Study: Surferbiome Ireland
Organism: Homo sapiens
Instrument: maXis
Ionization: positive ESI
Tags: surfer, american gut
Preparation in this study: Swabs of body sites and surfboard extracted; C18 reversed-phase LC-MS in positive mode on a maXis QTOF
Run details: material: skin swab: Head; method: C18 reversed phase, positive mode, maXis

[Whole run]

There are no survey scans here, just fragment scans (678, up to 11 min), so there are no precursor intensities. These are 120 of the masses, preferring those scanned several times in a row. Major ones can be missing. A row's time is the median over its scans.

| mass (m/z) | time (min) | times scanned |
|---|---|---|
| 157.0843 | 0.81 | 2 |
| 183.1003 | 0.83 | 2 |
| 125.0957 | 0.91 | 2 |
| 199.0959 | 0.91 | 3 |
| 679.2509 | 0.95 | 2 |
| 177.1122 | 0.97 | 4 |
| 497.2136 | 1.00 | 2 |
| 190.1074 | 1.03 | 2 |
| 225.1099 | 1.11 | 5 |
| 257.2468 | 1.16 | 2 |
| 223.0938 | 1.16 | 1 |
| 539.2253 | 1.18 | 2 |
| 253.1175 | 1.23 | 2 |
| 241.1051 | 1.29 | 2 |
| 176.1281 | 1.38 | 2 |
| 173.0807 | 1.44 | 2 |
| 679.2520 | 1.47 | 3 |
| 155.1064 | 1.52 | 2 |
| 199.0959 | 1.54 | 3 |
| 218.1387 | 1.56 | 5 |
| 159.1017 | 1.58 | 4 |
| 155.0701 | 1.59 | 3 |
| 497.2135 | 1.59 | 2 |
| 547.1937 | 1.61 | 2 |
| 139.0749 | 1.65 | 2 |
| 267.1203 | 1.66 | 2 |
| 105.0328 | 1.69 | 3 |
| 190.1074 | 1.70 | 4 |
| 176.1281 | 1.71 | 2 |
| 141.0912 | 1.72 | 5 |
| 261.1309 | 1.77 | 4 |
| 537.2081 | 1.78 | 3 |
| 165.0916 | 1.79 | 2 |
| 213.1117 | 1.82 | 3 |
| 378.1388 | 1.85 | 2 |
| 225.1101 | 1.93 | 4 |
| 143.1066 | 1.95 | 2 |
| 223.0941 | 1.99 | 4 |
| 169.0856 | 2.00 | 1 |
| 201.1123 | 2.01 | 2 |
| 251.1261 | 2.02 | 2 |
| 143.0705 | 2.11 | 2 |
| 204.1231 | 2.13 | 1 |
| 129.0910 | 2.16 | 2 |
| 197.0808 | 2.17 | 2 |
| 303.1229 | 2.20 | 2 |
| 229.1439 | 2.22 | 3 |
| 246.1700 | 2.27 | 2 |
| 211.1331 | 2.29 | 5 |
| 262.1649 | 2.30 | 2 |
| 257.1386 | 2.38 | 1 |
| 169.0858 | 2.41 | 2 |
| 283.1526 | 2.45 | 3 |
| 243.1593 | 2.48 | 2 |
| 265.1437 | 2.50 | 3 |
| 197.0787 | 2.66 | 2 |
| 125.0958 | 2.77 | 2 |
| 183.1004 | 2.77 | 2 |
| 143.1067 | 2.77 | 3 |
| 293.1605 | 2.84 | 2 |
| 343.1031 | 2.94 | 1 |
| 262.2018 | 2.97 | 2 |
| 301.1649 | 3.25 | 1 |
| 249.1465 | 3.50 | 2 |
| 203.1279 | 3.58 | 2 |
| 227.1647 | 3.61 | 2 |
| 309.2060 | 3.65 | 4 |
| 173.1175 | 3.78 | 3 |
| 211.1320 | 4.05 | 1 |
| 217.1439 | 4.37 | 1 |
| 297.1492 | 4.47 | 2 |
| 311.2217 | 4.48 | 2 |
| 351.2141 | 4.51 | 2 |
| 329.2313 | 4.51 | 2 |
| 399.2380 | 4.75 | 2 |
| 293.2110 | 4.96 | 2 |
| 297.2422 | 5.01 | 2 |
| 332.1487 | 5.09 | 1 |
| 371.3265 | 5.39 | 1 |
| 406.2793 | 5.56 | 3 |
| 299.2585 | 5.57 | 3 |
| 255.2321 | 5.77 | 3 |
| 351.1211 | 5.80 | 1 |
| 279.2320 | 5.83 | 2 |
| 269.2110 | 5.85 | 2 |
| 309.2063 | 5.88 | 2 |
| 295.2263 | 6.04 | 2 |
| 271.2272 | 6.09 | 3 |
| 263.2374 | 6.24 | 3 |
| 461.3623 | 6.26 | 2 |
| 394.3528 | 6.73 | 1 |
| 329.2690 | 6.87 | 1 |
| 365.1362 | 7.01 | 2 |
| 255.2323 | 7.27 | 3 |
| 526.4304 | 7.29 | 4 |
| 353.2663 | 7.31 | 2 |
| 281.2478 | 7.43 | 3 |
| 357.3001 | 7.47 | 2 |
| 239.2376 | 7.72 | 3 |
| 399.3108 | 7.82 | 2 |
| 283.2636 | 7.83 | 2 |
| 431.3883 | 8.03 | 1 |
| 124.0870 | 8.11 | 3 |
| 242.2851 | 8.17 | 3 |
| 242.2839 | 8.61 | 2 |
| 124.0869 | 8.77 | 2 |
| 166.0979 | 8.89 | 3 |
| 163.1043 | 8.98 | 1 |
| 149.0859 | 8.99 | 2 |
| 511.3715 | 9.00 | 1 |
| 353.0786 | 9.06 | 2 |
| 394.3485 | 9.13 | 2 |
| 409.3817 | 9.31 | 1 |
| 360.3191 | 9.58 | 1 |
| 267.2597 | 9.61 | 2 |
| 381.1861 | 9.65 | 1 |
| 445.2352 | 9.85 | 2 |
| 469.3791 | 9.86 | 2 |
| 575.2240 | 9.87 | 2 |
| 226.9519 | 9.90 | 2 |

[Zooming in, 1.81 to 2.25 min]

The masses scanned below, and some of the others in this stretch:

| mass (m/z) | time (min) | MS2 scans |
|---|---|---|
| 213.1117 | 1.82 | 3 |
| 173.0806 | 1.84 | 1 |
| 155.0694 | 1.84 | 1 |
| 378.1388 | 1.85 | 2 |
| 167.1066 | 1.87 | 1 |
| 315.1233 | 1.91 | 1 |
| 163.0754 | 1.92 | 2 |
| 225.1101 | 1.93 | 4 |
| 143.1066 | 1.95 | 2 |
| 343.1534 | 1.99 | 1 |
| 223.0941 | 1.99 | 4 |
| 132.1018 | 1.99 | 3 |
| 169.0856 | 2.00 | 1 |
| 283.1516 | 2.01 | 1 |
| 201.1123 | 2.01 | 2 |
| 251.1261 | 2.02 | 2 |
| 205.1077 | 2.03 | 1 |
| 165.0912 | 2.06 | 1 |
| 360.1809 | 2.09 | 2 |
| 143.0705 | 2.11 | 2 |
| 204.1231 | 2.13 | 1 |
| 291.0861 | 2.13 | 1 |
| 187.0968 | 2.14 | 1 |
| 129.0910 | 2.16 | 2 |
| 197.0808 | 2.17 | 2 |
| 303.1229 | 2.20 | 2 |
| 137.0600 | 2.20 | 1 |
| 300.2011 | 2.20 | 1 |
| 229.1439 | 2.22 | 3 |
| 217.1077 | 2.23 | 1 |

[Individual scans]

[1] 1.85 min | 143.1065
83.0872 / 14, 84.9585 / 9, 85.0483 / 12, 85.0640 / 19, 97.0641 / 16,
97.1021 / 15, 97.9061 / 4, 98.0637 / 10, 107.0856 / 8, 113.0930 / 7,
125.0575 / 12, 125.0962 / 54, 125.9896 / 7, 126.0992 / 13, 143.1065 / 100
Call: Likely formula C8H14O2 ([M+H]+, ion C8H15O2+). This scan alone may not settle the call. (p = 0.92).
Peak assignments: 143.1065 precursor | 125.0962 C8H13O+ loss of H2O | 107.0856 C8H11+ loss of 2 H2O | 97.1021 C7H13+ loss of CH2O2 | 97.0641 C6H9O+ loss of C2H6O | 85.0640 C5H9O+ loss of C3H6O
Ranked candidates for C8H14O2 [M+H]+: gamma-Octanolactone, CCCCC1CCC(=O)O1 (0.09) | 3,6-Octanedione, CCC(=O)CCC(=O)CC (0.04) | 6-methylheptane-2,5-dione, CC(=O)CCC(=O)C(C)C (0.03) | 3-methylheptane-2,6-dione, CC(=O)CCC(C)C(C)=O (0.03) | 2,5-Octanedione, CCCC(=O)CCC(C)=O (0.03) | other (0.78)

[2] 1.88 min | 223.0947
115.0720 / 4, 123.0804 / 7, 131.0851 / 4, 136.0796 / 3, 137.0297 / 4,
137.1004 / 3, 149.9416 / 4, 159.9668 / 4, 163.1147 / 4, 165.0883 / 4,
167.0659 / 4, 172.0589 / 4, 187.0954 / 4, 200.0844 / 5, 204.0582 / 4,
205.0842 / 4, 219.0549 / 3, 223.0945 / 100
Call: Ion formula probably C10H16NaO4+.

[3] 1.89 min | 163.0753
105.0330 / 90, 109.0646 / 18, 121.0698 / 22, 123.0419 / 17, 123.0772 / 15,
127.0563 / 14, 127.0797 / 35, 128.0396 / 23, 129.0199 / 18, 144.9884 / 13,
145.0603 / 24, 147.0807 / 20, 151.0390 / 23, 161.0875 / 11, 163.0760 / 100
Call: Likely formula C10H10O2 ([M+H]+, ion C10H11O2+).

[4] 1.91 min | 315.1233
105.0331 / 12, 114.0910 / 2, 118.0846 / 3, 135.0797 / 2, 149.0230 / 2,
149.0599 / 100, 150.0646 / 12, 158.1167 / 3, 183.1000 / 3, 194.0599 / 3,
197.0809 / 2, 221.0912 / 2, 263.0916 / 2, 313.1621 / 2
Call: Tentatively Diethylene glycol dibenzoate, O=C(OCCOCCOC(=O)c1ccccc1)c1ccccc1 or a related isomer (C18H18O5, [M+H]+). This scan alone may not settle the call. (p = 0.68).
Peak assignments: 149.0599 C9H9O2+ | 105.0331 C7H5O+
Ranked candidates for C18H18O5 [M+H]+: Diethylene glycol dibenzoate, O=C(OCCOCCOC(=O)c1ccccc1)c1ccccc1 (0.31) | other (0.69)

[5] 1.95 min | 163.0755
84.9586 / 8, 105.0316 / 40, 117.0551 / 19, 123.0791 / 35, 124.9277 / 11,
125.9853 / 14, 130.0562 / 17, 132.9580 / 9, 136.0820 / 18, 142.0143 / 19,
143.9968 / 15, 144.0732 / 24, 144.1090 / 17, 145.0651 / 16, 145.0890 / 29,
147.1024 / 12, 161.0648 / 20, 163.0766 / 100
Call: Ion formula probably C10H11O2+. May be an in-source fragment. Some main peaks are unassigned, so the spectrum may be mixed.

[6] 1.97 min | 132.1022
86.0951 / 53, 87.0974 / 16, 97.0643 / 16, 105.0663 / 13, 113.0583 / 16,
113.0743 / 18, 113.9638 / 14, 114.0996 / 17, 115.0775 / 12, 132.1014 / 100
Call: Ion formula C6H14NO2+; adduct and structure open.

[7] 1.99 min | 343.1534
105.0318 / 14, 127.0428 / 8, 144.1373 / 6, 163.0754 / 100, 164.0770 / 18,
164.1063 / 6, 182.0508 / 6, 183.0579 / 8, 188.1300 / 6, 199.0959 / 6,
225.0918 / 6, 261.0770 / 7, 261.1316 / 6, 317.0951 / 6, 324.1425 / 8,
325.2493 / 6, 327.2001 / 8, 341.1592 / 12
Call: Tentatively Di(propylene glycol) dibenzoate, CC(COCC(C)OC(=O)c1ccccc1)OC(=O)c1ccccc1 or a related isomer (C20H22O5, [M+H]+). (p = 0.65).
Peak assignments: 261.0770 C14H13O5+ loss of C6H10 | 225.0918 C15H13O2+ | 199.0959 C10H15O4+ | 163.0754 C10H11O2+
Ranked candidates for C20H22O5 [M+H]+: Di(propylene glycol) dibenzoate, CC(COCC(C)OC(=O)c1ccccc1)OC(=O)c1ccccc1 (0.43) | other (0.57)

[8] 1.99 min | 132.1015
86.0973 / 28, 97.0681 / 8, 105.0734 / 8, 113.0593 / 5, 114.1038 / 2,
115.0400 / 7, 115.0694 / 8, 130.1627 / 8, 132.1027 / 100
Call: Ion formula C6H14NO2+; adduct and structure open. This scan alone may not settle the call.

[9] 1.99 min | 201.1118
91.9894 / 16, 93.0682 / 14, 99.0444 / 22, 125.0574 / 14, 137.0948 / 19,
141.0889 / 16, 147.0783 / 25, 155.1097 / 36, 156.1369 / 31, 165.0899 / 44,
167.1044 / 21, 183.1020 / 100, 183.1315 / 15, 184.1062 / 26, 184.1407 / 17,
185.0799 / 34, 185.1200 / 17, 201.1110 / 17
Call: Ion formula probably C10H17O4+.

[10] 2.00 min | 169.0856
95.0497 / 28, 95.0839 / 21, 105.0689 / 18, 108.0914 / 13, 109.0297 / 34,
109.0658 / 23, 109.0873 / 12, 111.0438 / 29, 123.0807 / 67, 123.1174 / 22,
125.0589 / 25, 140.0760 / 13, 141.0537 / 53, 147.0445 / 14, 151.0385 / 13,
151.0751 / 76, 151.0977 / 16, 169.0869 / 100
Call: Ion formula C9H13O3+; adduct and structure open.

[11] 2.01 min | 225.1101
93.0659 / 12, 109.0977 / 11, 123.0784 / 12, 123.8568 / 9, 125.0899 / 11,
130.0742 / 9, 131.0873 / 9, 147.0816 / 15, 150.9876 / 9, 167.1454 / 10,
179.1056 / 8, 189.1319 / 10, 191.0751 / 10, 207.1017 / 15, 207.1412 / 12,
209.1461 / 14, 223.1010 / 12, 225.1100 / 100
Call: Ion formula probably C10H18NaO4+.

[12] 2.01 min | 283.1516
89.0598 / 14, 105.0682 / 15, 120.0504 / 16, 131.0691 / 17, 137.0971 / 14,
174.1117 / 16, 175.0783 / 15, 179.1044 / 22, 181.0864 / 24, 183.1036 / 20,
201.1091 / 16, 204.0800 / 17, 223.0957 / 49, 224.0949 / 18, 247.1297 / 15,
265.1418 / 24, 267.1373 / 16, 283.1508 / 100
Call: Mass differences fit 2 H2O to 247.1297. Small ions: 89.0598 C4H9O2+. Often a marker: 89.0598 (polyethylene glycol unit); isomers are possible. Formula: undetermined. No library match.

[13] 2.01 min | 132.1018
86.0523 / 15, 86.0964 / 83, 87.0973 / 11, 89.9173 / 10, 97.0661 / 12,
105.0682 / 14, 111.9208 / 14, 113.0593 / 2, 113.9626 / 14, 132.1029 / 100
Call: Likely formula C6H13NO2 ([M+H]+, ion C6H14NO2+).

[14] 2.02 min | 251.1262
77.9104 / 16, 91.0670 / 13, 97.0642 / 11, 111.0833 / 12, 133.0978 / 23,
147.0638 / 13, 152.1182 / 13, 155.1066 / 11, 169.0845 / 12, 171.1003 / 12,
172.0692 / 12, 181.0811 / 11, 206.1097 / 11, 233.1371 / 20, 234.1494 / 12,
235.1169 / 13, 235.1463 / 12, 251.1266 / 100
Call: Ion formula probably C12H20NaO4+.

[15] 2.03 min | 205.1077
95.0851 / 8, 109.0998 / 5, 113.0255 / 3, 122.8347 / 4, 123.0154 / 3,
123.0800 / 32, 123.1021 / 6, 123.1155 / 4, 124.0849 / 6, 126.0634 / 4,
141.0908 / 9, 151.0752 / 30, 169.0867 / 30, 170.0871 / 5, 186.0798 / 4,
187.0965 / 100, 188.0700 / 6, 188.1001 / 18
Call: Likely formula C9H16O5 ([M+H]+, ion C9H17O5+). (p = 0.93).
Peak assignments: 187.0965 C9H15O4+ loss of H2O | 169.0867 C9H13O3+ loss of 2 H2O | 151.0752 C9H11O2+ loss of 3 H2O | 141.0908 C8H13O2+ loss of CH2O2 + H2O | 123.0800 C8H11O+ | 95.0851 C7H11+

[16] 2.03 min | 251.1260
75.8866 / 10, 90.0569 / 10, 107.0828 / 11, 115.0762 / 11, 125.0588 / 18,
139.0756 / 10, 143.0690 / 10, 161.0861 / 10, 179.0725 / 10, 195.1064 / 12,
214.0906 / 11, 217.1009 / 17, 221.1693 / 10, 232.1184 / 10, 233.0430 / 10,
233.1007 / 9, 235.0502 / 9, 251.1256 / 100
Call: Ion formula probably C12H20NaO4+.

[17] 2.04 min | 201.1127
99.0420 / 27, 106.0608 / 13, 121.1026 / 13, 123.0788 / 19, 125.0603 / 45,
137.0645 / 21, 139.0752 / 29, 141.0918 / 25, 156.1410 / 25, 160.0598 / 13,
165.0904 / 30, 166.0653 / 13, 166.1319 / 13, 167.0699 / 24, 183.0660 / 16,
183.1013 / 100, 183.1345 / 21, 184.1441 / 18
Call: Ion formula C10H17O4+; adduct and structure open.

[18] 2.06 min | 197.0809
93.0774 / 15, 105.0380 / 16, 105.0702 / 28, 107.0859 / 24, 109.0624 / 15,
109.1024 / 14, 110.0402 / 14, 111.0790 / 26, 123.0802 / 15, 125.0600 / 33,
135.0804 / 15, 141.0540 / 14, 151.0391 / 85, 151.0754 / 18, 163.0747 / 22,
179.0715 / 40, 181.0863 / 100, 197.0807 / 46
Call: Likely formula C10H12O4 ([M+H]+, ion C10H13O4+).

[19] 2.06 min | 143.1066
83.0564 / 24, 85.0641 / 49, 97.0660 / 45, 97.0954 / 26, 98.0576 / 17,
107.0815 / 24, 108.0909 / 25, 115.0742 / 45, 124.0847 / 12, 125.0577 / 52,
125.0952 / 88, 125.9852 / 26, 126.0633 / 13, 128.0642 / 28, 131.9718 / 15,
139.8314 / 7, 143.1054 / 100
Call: Likely formula C8H14O2 ([M+H]+, ion C8H15O2+).

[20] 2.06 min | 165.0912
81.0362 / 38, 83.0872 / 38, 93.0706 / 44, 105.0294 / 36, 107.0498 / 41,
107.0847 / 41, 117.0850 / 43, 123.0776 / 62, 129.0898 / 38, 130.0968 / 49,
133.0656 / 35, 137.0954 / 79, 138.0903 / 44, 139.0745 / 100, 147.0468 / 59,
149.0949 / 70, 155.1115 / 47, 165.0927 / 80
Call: Mass differences fit CO to 137.0954, CH4O to 133.0656. Small ions: 107.0847 C8H11+, 107.0498 C7H7O+, 93.0706 C7H9+. Formula: undetermined. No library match.

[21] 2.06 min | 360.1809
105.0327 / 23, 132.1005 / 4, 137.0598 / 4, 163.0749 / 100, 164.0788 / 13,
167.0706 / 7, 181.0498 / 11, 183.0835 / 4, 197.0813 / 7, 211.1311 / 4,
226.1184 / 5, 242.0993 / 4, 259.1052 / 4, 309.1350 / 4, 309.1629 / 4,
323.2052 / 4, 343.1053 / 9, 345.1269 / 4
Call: Ion formula probably C20H26NO5+. (p = 0.81).
Peak assignments: 197.0813 C10H13O4+ | 181.0498 C9H9O4+ | 167.0706 C9H11O3+ | 163.0749 C10H11O2+ | 105.0327 C7H5O+

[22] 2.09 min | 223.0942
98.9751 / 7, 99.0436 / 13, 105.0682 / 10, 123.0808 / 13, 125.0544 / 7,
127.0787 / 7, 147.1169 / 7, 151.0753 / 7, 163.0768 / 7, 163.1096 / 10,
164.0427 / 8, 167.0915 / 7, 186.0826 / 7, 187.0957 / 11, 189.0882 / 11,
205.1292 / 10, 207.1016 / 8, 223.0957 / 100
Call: Ion formula probably C10H16NaO4+.

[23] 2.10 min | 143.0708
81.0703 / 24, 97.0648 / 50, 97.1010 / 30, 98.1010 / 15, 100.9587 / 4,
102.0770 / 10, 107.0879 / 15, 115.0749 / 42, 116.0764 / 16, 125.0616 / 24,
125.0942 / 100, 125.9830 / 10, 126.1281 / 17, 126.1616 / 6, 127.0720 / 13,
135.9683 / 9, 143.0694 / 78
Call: Ion formula C7H11O3+; adduct and structure open. This scan alone may not settle the call.

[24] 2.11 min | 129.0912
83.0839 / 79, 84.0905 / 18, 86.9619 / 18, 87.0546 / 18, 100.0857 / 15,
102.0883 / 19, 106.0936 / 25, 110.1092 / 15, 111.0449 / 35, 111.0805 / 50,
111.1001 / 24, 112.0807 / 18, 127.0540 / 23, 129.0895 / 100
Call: Mass differences fit H2O to 111.0805. Formula: undetermined. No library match.

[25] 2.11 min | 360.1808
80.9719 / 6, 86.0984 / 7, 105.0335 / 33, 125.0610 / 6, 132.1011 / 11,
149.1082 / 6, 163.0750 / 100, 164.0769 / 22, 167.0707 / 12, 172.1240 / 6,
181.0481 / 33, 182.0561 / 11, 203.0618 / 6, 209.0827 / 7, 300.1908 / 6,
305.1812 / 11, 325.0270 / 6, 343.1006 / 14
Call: Likely formula C20H25NO5 ([M+H]+, ion C20H26NO5+). (p = 0.78).
Peak assignments: 167.0707 C9H11O3+ | 163.0750 C10H11O2+ | 132.1011 C6H14NO2+ | 105.0335 C7H5O+
Ranked candidates for C20H22O5 [M+NH4]+: Di(propylene glycol) dibenzoate, CC(COCC(C)OC(=O)c1ccccc1)OC(=O)c1ccccc1 (0.18) | 2-(2-benzoyloxypropoxy)propyl benzoate, CC(COC(=O)c1ccccc1)OCC(C)OC(=O)c1ccccc1 (0.14) | other (0.68)

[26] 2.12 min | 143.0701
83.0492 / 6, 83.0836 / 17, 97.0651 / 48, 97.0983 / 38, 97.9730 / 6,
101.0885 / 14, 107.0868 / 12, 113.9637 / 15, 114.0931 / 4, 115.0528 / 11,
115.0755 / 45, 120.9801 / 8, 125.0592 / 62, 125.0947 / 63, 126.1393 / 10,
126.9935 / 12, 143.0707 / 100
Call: Ion formula probably C7H11O3+.

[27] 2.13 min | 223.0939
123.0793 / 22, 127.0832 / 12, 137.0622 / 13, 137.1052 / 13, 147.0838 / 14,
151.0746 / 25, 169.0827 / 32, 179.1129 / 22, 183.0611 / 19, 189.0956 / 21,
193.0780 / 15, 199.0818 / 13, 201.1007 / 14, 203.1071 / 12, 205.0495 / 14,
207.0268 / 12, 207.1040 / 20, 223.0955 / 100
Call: Ion formula probably C10H16NaO4+.

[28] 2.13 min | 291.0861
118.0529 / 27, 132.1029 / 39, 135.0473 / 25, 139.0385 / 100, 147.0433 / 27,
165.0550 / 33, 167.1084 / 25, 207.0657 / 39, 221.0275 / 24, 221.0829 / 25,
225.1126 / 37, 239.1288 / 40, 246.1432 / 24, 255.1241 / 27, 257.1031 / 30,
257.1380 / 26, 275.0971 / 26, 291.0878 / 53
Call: Ion formula probably C15H15O6+. Some main peaks are unassigned, so the spectrum may be mixed.

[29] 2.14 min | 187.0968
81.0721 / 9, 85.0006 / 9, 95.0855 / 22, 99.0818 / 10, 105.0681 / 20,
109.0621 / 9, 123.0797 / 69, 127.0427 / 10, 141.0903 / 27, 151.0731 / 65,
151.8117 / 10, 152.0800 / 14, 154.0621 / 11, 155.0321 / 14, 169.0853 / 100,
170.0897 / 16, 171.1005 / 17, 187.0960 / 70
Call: Likely formula C9H14O4 ([M+H]+, ion C9H15O4+). (p = 0.73).
Peak assignments: 187.0960 precursor | 169.0853 C9H13O3+ loss of H2O | 154.0621 C8H10O3+• | 141.0903 C8H13O2+ loss of CH2O2 | 123.0797 C8H11O+ loss of CH2O2 + H2O | 95.0855 C7H11+ loss of C2H4O4

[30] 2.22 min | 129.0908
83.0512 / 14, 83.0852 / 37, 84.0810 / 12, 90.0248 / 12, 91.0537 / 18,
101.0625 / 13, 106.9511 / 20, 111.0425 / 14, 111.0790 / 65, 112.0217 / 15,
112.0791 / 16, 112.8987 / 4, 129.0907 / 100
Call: Mass differences fit H2O to 111.0790, CH2O2 to 83.0852. Small ions: 84.0810 C5H10N+, 83.0852 C6H11+. Often a marker: 84.0810 (lysine or pipecolate immonium); isomers are possible. Formula: undetermined. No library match.

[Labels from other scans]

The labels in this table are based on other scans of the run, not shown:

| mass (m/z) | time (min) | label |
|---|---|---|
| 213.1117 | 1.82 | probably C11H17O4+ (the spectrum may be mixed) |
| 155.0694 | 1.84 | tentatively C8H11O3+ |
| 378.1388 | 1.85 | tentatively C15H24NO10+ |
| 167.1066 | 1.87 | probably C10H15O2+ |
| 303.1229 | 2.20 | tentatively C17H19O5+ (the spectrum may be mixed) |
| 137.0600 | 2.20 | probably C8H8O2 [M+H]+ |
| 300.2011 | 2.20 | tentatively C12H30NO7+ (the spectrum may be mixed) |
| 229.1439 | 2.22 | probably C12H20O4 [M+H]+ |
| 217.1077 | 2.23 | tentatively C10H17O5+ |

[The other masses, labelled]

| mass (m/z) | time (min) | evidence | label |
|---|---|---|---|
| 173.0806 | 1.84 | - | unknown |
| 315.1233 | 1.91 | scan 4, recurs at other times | tentatively Diethylene glycol dibenzoate or an isomer, C18H18O5 [M+H]+, usually a lab contaminant (perhaps background, or a peak's tail) |
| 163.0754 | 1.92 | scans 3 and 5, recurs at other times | probably C10H10O2 [M+H]+ (perhaps background, or a peak's tail) |
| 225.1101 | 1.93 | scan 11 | tentatively C10H18NaO4+ |
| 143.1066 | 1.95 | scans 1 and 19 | probably C8H14O2 [M+H]+ |
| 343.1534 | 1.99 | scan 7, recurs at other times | tentatively Di(propylene glycol) dibenzoate or an isomer, C20H22O5 [M+H]+, usually a lab contaminant (perhaps background, or a peak's tail) |
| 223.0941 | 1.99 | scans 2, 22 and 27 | tentatively C10H16NaO4+ |
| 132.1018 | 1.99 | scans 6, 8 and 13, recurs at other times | probably C6H13NO2 [M+H]+ (perhaps background, or a peak's tail) |
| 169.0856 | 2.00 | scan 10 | probably C9H13O3+ |
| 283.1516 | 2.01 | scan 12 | unknown |
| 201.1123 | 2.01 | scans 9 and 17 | tentatively C10H17O4+ |
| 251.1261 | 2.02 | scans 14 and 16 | tentatively C12H20NaO4+ |
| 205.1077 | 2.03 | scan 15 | probably C9H16O5 [M+H]+ |
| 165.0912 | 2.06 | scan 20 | unknown |
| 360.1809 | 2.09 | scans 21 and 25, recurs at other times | probably C20H25NO5 [M+H]+ (perhaps background, or a peak's tail) |
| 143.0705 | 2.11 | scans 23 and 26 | probably C7H11O3+ |
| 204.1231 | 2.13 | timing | probably [M+NH4]+ of the molecule that gives 187.0968 (C9H14O4) |
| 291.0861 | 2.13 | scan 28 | tentatively C15H15O6+ (the spectrum may be mixed) |
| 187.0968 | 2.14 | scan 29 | probably C9H14O4 [M+H]+ |
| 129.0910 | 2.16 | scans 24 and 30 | unknown |
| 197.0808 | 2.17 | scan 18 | probably C10H12O4 [M+H]+ |

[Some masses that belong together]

- At 2.14 min, 2 masses probably come from one molecule, C9H14O4: 187.0968 [M+H]+ and 204.1231 [M+NH4]+.